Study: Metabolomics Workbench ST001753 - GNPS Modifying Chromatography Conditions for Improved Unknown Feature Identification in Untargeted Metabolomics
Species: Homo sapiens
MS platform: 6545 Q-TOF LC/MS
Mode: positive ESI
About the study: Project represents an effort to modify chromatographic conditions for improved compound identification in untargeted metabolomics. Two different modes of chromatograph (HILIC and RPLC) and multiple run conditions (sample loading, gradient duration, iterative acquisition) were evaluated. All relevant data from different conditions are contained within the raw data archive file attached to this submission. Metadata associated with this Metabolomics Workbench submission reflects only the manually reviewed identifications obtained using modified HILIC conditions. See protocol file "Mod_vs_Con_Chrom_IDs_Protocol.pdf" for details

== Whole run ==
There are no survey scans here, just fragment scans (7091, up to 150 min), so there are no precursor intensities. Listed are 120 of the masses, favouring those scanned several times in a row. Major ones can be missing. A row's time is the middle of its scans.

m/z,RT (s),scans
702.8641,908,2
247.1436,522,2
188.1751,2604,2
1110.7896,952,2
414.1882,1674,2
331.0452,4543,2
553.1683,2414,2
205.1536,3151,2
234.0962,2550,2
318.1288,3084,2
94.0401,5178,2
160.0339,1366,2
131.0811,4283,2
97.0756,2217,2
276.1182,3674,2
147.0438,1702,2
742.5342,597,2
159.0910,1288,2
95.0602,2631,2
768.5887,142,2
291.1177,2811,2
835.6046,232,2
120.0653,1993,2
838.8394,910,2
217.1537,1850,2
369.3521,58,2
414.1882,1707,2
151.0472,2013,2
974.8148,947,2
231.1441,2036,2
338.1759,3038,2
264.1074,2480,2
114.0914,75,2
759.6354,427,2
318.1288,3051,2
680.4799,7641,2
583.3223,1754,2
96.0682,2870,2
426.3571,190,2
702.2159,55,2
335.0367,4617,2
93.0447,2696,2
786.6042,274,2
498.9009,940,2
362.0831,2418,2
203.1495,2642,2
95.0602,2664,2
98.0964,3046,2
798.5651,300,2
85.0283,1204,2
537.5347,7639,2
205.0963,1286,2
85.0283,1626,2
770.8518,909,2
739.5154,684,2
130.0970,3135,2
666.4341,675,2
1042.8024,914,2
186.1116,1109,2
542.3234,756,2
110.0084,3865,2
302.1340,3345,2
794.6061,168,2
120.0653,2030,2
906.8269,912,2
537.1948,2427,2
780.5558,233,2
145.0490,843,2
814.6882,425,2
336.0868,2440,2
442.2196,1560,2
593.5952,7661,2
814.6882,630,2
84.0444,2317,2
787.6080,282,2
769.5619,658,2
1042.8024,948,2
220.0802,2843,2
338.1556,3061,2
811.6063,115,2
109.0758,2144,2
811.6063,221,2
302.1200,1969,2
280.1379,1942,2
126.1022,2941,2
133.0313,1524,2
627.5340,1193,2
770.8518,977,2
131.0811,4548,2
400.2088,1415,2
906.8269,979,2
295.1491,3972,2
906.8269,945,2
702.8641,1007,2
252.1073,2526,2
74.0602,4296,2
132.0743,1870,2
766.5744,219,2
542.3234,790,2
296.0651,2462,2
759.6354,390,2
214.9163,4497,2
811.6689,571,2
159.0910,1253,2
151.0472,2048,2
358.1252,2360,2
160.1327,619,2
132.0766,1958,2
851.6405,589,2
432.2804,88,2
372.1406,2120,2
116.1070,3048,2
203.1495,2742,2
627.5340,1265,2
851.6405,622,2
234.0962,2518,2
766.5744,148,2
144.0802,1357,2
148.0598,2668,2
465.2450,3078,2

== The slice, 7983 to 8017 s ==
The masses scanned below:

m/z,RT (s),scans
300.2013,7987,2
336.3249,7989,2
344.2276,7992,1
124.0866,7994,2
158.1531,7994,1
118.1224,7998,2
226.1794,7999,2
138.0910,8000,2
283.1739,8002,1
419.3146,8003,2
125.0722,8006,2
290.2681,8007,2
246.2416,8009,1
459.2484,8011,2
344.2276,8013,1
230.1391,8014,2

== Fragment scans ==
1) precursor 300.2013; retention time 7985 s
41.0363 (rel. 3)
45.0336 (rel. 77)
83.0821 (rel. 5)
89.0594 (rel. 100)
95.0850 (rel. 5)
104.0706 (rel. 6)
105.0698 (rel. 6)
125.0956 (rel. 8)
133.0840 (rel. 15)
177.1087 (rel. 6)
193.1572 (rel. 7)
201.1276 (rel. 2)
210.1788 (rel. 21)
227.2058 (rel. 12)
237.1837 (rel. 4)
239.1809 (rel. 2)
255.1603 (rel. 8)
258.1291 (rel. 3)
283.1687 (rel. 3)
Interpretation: [M+NH4]+ of C12H26O7, probably Hexaethylene glycol, OCCOCCOCCOCCOCCOCCO.
Candidates for C12H26O7 [M+NH4]+, with the chance of each: Hexaethylene glycol, OCCOCCOCCOCCOCCOCCO 0.88 | none of these 0.12
Assigned peaks: 125.0956 = C8H13O+ | 105.0698 = C8H9+ | 95.0850 = C7H11+ | 89.0594 = C4H9O2+ | 45.0336 = C2H5O+

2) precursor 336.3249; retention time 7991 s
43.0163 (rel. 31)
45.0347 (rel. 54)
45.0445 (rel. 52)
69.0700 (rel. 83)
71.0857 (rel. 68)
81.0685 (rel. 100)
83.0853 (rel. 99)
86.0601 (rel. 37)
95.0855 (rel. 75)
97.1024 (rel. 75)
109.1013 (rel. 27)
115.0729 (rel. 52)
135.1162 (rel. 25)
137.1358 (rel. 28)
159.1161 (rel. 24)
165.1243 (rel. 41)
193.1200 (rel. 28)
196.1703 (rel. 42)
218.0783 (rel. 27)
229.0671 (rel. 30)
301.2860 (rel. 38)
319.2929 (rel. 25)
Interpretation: Tentative composition C22H42NO+. This scan alone may not settle the call.

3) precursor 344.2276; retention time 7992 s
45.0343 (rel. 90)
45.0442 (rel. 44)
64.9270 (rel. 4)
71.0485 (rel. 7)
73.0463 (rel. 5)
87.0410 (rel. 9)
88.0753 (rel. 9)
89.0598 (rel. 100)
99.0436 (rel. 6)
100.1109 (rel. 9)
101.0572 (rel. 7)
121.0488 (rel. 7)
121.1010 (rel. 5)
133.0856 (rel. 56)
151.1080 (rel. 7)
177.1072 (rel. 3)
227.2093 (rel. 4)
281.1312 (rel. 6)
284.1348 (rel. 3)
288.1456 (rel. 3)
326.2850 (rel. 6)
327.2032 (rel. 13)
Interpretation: C14H30O8, seen as [M+NH4]+; assigned to heptaethylene glycol, OCCOCCOCCOCCOCCOCCOCCO. Likely class: Organooxygen compounds.
Candidates for C14H30O8 [M+NH4]+, with the chance of each: heptaethylene glycol, OCCOCCOCCOCCOCCOCCOCCO 0.94 | none of these 0.06
Assigned peaks: 327.2032 = C14H31O8+ (NH3 lost) | 133.0856 = C6H13O3+ | 121.1010 = C9H13+ | 121.0488 = C4H9O4+ | 99.0436 = C5H7O2+ | 89.0598 = C4H9O2+ | 71.0485 = C4H7O+ | 45.0343 = C2H5O+

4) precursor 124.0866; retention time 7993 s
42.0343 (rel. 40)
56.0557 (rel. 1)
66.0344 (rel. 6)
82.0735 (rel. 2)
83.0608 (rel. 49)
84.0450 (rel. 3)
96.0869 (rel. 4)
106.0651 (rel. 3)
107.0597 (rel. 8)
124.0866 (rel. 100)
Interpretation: The ion is C6H10N3+.
Assigned peaks: 124.0866 = precursor | 107.0597 = C6H7N2+ (NH3 lost) | 83.0608 = C4H7N2+ (C2H3N lost) | 66.0344 = C4H4N+ (C2H6N2 lost) | 42.0343 = C2H4N+ (C4H6N2 lost)

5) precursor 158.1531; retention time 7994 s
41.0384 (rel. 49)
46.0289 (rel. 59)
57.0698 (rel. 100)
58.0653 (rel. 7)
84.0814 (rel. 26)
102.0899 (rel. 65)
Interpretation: Ion C9H20NO+, likely [M+H]+ of C9H19NO; structure open. Likely class: Carboxylic acids and derivatives.
Assigned peaks: 84.0814 = C5H10N+ (C4H10O lost) | 58.0653 = C3H8N+ | 57.0698 = C4H9+ | 46.0289 = CH4NO+ | 41.0384 = C3H5+

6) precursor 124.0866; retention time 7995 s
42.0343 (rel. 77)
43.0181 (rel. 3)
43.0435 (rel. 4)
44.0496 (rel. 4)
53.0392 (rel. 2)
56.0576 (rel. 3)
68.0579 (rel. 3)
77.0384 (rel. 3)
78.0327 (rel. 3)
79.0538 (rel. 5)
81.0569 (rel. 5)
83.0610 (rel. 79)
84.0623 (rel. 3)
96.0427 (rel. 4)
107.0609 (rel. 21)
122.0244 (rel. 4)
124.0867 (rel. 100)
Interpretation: The ion is C6H10N3+.
Assigned peaks: 124.0867 = precursor | 107.0609 = C6H7N2+ (NH3 lost) | 83.0610 = C4H7N2+ (C2H3N lost) | 78.0327 = C5H4N+ (CH6N2 lost) | 44.0496 = C2H6N+ (C4H4N2 lost) | 42.0343 = C2H4N+ (C4H6N2 lost)

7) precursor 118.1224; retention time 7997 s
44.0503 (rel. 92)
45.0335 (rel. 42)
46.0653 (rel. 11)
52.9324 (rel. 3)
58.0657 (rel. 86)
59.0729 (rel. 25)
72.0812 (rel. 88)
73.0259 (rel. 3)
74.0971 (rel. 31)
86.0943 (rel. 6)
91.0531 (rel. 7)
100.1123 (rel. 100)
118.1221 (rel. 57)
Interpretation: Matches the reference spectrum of N,N-Diethylethanolamine. Formula C6H15NO, ion [M+H]+, structure CCN(CC)CCO. (Organonitrogen compounds).
Assigned peaks: 118.1221 = precursor | 100.1123 = C6H14N+ (H2O lost) | 74.0971 = C4H12N+ (C2H4O lost) | 72.0812 = C4H10N+ (C2H6O lost) | 58.0657 = C3H8N+ (C3H8O lost) | 46.0653 = C2H8N+ (C4H8O lost) | 45.0335 = C2H5O+ (C4H11N lost) | 44.0503 = C2H6N+ (C4H10O lost)

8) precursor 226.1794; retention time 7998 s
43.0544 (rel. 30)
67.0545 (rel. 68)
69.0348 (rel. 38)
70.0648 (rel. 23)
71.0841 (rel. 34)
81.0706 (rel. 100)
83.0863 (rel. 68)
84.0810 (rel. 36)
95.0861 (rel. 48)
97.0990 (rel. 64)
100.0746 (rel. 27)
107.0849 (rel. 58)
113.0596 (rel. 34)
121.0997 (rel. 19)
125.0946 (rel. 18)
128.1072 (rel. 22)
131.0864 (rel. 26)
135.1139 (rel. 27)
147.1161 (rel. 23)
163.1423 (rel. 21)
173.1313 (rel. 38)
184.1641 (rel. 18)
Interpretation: Tentative composition C13H24NO2+.
Assigned peaks: 173.1313 = C13H17+ (2 H2O + NH3 lost) | 147.1161 = C11H15+ | 131.0864 = C10H11+ | 128.1072 = C7H14NO+ (C6H10O lost) | 113.0596 = C6H9O2+ | 107.0849 = C8H11+ | 100.0746 = C5H10NO+ | 95.0861 = C7H11+ | 84.0810 = C5H10N+ | 83.0863 = C6H11+ | 81.0706 = C6H9+ | 70.0648 = C4H8N+ | 67.0545 = C5H7+ | 43.0544 = C3H7+

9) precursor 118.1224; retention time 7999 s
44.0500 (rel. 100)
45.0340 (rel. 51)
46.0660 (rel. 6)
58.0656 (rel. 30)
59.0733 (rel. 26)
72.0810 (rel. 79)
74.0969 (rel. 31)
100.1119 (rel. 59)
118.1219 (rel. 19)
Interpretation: C6H15NO, seen as [M+H]+. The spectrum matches N,N-Diethylethanolamine, CCN(CC)CCO (MSI level 2). (Organonitrogen compounds).
Assigned peaks: 118.1219 = precursor | 100.1119 = C6H14N+ (H2O lost) | 74.0969 = C4H12N+ (C2H4O lost) | 72.0810 = C4H10N+ (C2H6O lost) | 58.0656 = C3H8N+ (C3H8O lost) | 46.0660 = C2H8N+ (C4H8O lost) | 45.0340 = C2H5O+ (C4H11N lost) | 44.0500 = C2H6N+ (C4H10O lost)

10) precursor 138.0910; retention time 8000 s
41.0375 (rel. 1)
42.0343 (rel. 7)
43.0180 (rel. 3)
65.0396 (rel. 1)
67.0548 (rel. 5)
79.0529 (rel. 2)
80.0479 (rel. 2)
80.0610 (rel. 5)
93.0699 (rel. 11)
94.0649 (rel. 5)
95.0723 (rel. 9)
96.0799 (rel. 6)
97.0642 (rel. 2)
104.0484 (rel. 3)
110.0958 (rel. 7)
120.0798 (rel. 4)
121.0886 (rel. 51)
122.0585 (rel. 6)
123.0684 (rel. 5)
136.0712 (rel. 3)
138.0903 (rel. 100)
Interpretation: Ion C8H12NO+, likely [M+H]+ of C8H11NO; structure open.
Candidates, with the chance of each: 2,4,6-Trimethylpyridine 1-oxide, Cc1cc(C)[n+]([O-])c(C)c1 as [M+H]+ 0.25 | 1-hydroxy-2,4,5-trimethylpyridin-1-ium, Cc1cc(C)[n+](O)cc1C as [M]+ 0.13 | 1-hydroxy-2,3,6-trimethylpyridin-1-ium, Cc1ccc(C)[n+](O)c1C as [M]+ 0.09 | 1-hydroxy-2,3,4-trimethylpyridin-1-ium, Cc1cc[n+](O)c(C)c1C as [M]+ 0.07 | 2,3,5-trimethyl-1-oxidopyridin-1-ium, Cc1cc(C)c(C)[n+]([O-])c1 as [M+H]+ 0.04 | none of these 0.42
Assigned peaks: 138.0903 = precursor | 121.0886 = C8H11N+• | 120.0798 = C8H10N+ (H2O lost) | 110.0958 = C7H12N+ (CO lost) | 104.0484 = C7H6N+ | 96.0799 = C6H10N+ (C2H2O lost) | 94.0649 = C6H8N+ (C2H4O lost) | 93.0699 = C7H9+ (CH3NO lost) | 67.0548 = C5H7+ (C3H5NO lost) | 43.0180 = C2H3O+ (C6H9N lost) | 42.0343 = C2H4N+ (C6H8O lost)

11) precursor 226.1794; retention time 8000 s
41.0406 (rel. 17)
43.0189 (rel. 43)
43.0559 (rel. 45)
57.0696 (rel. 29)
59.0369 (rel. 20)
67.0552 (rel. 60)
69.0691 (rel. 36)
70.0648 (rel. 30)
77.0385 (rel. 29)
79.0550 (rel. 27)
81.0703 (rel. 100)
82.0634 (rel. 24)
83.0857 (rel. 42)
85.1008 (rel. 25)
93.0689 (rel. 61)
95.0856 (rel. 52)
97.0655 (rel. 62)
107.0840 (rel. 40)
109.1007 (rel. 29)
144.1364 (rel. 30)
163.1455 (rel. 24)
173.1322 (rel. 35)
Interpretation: The ion is C13H24NO2+.
Assigned peaks: 173.1322 = C13H17+ (2 H2O + NH3 lost) | 109.1007 = C8H13+ | 97.0655 = C6H9O+ | 95.0856 = C7H11+ | 93.0689 = C7H9+ | 85.1008 = C6H13+ | 83.0857 = C6H11+ | 81.0703 = C6H9+ | 79.0550 = C6H7+ | 77.0385 = C6H5+ | 70.0648 = C4H8N+ | 69.0691 = C5H9+ | 67.0552 = C5H7+ | 57.0696 = C4H9+ | 43.0189 = C2H3O+

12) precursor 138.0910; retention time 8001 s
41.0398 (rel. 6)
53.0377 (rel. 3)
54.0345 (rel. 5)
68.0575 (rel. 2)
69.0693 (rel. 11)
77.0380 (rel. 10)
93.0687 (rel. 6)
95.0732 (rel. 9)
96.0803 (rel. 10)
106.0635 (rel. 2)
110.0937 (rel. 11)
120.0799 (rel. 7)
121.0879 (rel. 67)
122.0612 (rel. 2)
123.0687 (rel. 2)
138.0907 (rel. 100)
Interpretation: Ion C8H12NO+, likely [M+H]+ of C8H11NO; structure open.
Candidates, with the chance of each: 2,4,6-Trimethylpyridine 1-oxide, Cc1cc(C)[n+]([O-])c(C)c1 as [M+H]+ 0.25 | 1-hydroxy-2,4,5-trimethylpyridin-1-ium, Cc1cc(C)[n+](O)cc1C as [M]+ 0.13 | 1-hydroxy-2,3,6-trimethylpyridin-1-ium, Cc1ccc(C)[n+](O)c1C as [M]+ 0.09 | 1-hydroxy-2,3,4-trimethylpyridin-1-ium, Cc1cc[n+](O)c(C)c1C as [M]+ 0.07 | 2,3,5-trimethyl-1-oxidopyridin-1-ium, Cc1cc(C)c(C)[n+]([O-])c1 as [M+H]+ 0.04 | none of these 0.42
Assigned peaks: 138.0907 = precursor | 121.0879 = C8H11N+• | 120.0799 = C8H10N+ (H2O lost) | 96.0803 = C6H10N+ (C2H2O lost) | 93.0687 = C7H9+ (CH3NO lost) | 77.0380 = C6H5+ (C2H7NO lost) | 69.0693 = C5H9+ (C3H3NO lost) | 54.0345 = C3H4N+ (C5H8O lost) | 53.0377 = C4H5+ (C4H7NO lost)

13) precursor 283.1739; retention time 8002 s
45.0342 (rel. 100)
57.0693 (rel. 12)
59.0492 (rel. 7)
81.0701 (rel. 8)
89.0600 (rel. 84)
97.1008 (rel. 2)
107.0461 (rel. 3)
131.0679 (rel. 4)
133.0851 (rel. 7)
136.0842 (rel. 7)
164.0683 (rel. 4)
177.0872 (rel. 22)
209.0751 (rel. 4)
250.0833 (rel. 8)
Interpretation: C12H26O7, seen as [M+H]+; assigned to Hexaethylene glycol, OCCOCCOCCOCCOCCOCCO. Likely class: Organooxygen compounds.
Candidates for C12H26O7 [M+H]+, with the chance of each: Hexaethylene glycol, OCCOCCOCCOCCOCCOCCO 0.94 | none of these 0.06
Assigned peaks: 133.0851 = C6H13O3+ | 89.0600 = C4H9O2+ | 81.0701 = C6H9+ | 59.0492 = C3H7O+ | 57.0693 = C4H9+ | 45.0342 = C2H5O+

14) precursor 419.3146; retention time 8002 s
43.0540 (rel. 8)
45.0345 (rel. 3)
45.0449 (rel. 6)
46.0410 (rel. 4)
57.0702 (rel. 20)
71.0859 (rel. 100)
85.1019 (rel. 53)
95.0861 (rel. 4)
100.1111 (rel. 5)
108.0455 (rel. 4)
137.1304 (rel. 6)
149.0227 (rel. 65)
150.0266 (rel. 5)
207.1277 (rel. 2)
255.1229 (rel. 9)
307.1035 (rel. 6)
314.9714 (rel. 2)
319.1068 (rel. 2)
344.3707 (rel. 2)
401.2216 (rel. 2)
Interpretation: C26H42O4, seen as [M+H]+. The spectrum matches Bis(3,5,5-trimethylhexyl) phthalate, CC(CCOC(=O)c1ccccc1C(=O)OCCC(C)CC(C)(C)C)CC(C)(C)C (MSI level 2). Ambiguous: Maxacalcitol (C=C1C(=CC=C2CCCC3(C)C2CCC3C(C)OCCC(C)(C)O)CC(O)CC1O) fits too.
Assigned peaks: 149.0227 = C8H5O3+ | 85.1019 = C6H13+ | 71.0859 = C5H11+ | 57.0702 = C4H9+ | 43.0540 = C3H7+

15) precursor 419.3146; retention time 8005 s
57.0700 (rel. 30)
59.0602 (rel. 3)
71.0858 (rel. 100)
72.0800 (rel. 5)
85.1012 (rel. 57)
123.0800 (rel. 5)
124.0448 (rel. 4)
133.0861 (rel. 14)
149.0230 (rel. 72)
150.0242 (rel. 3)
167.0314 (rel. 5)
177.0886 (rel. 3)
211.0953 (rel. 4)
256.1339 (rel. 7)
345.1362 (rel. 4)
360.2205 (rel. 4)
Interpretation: By mass alone: 85.1012 C6H13+, 71.0858 C5H11+, 57.0700 C4H9+. No formula scored well. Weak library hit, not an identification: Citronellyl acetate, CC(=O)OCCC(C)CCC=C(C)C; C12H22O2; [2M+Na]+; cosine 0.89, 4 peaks. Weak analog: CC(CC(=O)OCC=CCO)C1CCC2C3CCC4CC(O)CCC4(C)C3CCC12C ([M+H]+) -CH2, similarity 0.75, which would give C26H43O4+.

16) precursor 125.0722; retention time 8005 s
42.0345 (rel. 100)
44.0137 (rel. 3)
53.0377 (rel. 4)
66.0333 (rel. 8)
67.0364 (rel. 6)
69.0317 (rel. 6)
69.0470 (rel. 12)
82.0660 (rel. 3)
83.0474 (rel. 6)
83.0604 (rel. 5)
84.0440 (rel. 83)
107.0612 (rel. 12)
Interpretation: The ion is C6H9N2O+.
Assigned peaks: 107.0612 = C6H7N2+ (H2O lost) | 84.0440 = C4H6NO+ (C2H3N lost) | 83.0604 = C4H7N2+ (C2H2O lost) | 66.0333 = C4H4N+ (C2H5NO lost) | 42.0345 = C2H4N+ (C4H5NO lost)

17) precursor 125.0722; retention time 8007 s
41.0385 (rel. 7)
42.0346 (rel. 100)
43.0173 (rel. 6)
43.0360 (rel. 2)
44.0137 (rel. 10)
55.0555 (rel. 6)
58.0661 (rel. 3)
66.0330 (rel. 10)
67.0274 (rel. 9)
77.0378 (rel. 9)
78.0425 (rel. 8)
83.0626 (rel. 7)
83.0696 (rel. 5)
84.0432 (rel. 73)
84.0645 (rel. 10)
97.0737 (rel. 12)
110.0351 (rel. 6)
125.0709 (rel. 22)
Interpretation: The ion is C6H9N2O+.
Assigned peaks: 125.0709 = precursor | 84.0432 = C4H6NO+ (C2H3N lost) | 66.0330 = C4H4N+ (C2H5NO lost) | 44.0137 = CH2NO+ (C5H7N lost) | 43.0173 = C2H3O+ (C4H6N2 lost) | 42.0346 = C2H4N+ (C4H5NO lost) | 41.0385 = C3H5+ (C3H4N2O lost)

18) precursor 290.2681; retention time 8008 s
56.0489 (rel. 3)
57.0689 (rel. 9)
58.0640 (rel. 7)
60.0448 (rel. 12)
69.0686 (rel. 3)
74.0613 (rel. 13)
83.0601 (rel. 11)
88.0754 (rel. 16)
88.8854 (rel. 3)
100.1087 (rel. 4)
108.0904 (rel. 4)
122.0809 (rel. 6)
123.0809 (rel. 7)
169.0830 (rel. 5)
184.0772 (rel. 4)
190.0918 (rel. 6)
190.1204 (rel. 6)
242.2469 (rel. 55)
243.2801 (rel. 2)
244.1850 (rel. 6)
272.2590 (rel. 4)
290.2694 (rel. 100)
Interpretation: The ion is C16H36NO3+.
Assigned peaks: 290.2694 = precursor | 272.2590 = C16H34NO2+ (H2O lost) | 242.2469 = C15H32NO+ (CH4O2 lost) | 123.0809 = C8H11O+ | 122.0809 = C4H12NO3+ | 88.0754 = C4H10NO+ | 69.0686 = C5H9+ | 60.0448 = C2H6NO+ | 58.0640 = C3H8N+ | 57.0689 = C4H9+ | 56.0489 = C3H6N+

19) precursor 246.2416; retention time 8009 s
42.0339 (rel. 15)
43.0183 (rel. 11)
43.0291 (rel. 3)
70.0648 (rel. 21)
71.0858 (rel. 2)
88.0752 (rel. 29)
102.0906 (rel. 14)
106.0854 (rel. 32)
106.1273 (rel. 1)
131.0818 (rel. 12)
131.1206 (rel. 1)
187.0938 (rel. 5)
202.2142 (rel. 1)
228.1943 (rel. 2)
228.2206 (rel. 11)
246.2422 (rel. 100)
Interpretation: The ion is C14H32NO2+.
Assigned peaks: 246.2422 = precursor | 106.0854 = C4H12NO2+ | 102.0906 = C5H12NO+ | 88.0752 = C4H10NO+ | 71.0858 = C5H11+ | 70.0648 = C4H8N+ | 43.0183 = C2H3O+ | 42.0339 = C2H4N+

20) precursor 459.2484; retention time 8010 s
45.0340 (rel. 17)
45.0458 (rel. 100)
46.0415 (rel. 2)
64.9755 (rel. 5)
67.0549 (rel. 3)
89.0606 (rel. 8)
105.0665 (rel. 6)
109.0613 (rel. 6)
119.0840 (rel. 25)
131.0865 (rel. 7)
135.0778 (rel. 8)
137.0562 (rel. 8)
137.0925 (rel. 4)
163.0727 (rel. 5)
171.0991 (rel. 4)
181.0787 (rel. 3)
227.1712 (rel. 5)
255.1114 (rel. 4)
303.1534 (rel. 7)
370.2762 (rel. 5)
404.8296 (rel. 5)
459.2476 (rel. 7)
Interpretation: By mass alone: 131.0865 C10H11+, 89.0606 C4H9O2+, 45.0340 C2H5O+. No formula scored well. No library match.

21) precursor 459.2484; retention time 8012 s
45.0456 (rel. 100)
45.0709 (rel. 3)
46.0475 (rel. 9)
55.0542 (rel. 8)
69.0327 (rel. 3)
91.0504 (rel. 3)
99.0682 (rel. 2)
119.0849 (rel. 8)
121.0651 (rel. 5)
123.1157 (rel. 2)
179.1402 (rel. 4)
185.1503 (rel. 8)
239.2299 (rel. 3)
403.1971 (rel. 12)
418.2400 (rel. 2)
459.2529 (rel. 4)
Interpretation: By mass alone: 55.0542 C4H7+. Candidate ion formulas, none certain: C25H35N2O6+ 0.29. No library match.

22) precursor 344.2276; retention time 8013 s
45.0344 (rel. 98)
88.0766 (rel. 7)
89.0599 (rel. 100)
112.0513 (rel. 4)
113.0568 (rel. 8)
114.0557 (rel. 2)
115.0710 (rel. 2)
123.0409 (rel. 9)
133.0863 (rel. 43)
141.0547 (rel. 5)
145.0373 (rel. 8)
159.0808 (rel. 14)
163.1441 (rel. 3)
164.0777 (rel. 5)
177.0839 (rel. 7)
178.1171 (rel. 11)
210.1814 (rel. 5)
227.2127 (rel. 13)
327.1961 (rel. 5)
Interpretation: Likely heptaethylene glycol, OCCOCCOCCOCCOCCOCCOCCO or a close isomer (C14H30O8, [M+NH4]+). Likely class: Organooxygen compounds.
Candidates for C14H30O8 [M+NH4]+, with the chance of each: heptaethylene glycol, OCCOCCOCCOCCOCCOCCOCCO 0.43 | none of these 0.57
Assigned peaks: 159.0808 = C11H11O+ | 141.0547 = C7H9O3+ | 133.0863 = C6H13O3+ | 89.0599 = C4H9O2+ | 45.0344 = C2H5O+

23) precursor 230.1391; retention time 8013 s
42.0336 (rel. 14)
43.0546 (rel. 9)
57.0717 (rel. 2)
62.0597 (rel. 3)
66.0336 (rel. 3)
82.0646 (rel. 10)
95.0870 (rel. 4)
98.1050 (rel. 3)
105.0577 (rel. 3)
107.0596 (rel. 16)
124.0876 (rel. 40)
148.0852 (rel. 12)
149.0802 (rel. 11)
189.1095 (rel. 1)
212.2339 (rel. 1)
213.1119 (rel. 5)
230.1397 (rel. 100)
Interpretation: The ion is C12H16N5+. Likely class: Diazines.
Assigned peaks: 230.1397 = precursor | 213.1119 = C12H13N4+ (NH3 lost) | 124.0876 = C6H10N3+ | 107.0596 = C6H7N2+ | 82.0646 = C5H8N+ | 66.0336 = C4H4N+ | 43.0546 = C3H7+ | 42.0336 = C2H4N+

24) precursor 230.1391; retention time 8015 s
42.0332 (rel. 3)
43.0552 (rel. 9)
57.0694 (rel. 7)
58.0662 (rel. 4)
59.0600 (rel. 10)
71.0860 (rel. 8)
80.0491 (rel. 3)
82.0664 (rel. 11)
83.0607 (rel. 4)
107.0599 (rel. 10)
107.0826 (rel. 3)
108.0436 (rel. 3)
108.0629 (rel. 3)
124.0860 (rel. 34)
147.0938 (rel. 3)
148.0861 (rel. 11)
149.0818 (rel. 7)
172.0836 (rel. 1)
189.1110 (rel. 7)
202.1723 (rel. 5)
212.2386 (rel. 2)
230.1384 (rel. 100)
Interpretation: The ion is C12H16N5+. Likely class: Diazines.
Assigned peaks: 230.1384 = precursor | 149.0818 = C7H9N4+ (C5H7N lost) | 148.0861 = C8H10N3+ (C4H6N2 lost) | 124.0860 = C6H10N3+ | 107.0599 = C6H7N2+ | 83.0607 = C4H7N2+ | 80.0491 = C5H6N+ | 71.0860 = C5H11+ | 59.0600 = C2H7N2+ | 58.0662 = C3H8N+ | 57.0694 = C4H9+ | 43.0552 = C3H7+ | 42.0332 = C2H4N+

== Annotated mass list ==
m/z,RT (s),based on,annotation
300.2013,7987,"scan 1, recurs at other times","likely Hexaethylene glycol, C12H26O7 [M+NH4]+, usually a lab contaminant (perhaps background, or a peak's tail)"
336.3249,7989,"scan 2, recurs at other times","tentatively C22H42NO+ (perhaps background, or a peak's tail)"
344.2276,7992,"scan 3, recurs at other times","heptaethylene glycol, C14H30O8 [M+NH4]+, usually a lab contaminant (perhaps background, or a peak's tail)"
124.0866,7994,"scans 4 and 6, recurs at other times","C6H10N3+ (perhaps background, or a peak's tail)"
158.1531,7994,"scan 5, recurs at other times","probably C9H19NO [M+H]+ (perhaps background, or a peak's tail)"
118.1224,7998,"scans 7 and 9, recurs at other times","putatively N,N-Diethylethanolamine, C6H15NO [M+H]+, usually a lab contaminant (perhaps background, or a peak's tail)"
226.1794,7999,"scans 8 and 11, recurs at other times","tentatively C13H24NO2+ (perhaps background, or a peak's tail)"
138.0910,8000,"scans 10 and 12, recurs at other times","probably C8H11NO [M+H]+ (perhaps background, or a peak's tail)"
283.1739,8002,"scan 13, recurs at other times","Hexaethylene glycol, C12H26O7 [M+H]+, usually a lab contaminant (perhaps background, or a peak's tail)"
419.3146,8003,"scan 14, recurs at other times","putatively Bis(3,5,5-trimethylhexyl) phthalate or an isomer, C26H42O4 [M+H]+, usually a lab contaminant (perhaps background, or a peak's tail)"
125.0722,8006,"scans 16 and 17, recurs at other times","C6H9N2O+ (perhaps background, or a peak's tail)"
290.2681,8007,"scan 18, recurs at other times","C16H36NO3+ (perhaps background, or a peak's tail)"
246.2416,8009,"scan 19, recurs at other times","C14H32NO2+ (perhaps background, or a peak's tail)"
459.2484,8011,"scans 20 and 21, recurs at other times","unassigned (perhaps background, or a peak's tail)"
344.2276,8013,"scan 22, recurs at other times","likely heptaethylene glycol or an isomer, C14H30O8 [M+NH4]+, usually a lab contaminant (perhaps background, or a peak's tail)"
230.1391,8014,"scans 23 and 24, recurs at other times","C12H16N5+ (perhaps background, or a peak's tail)"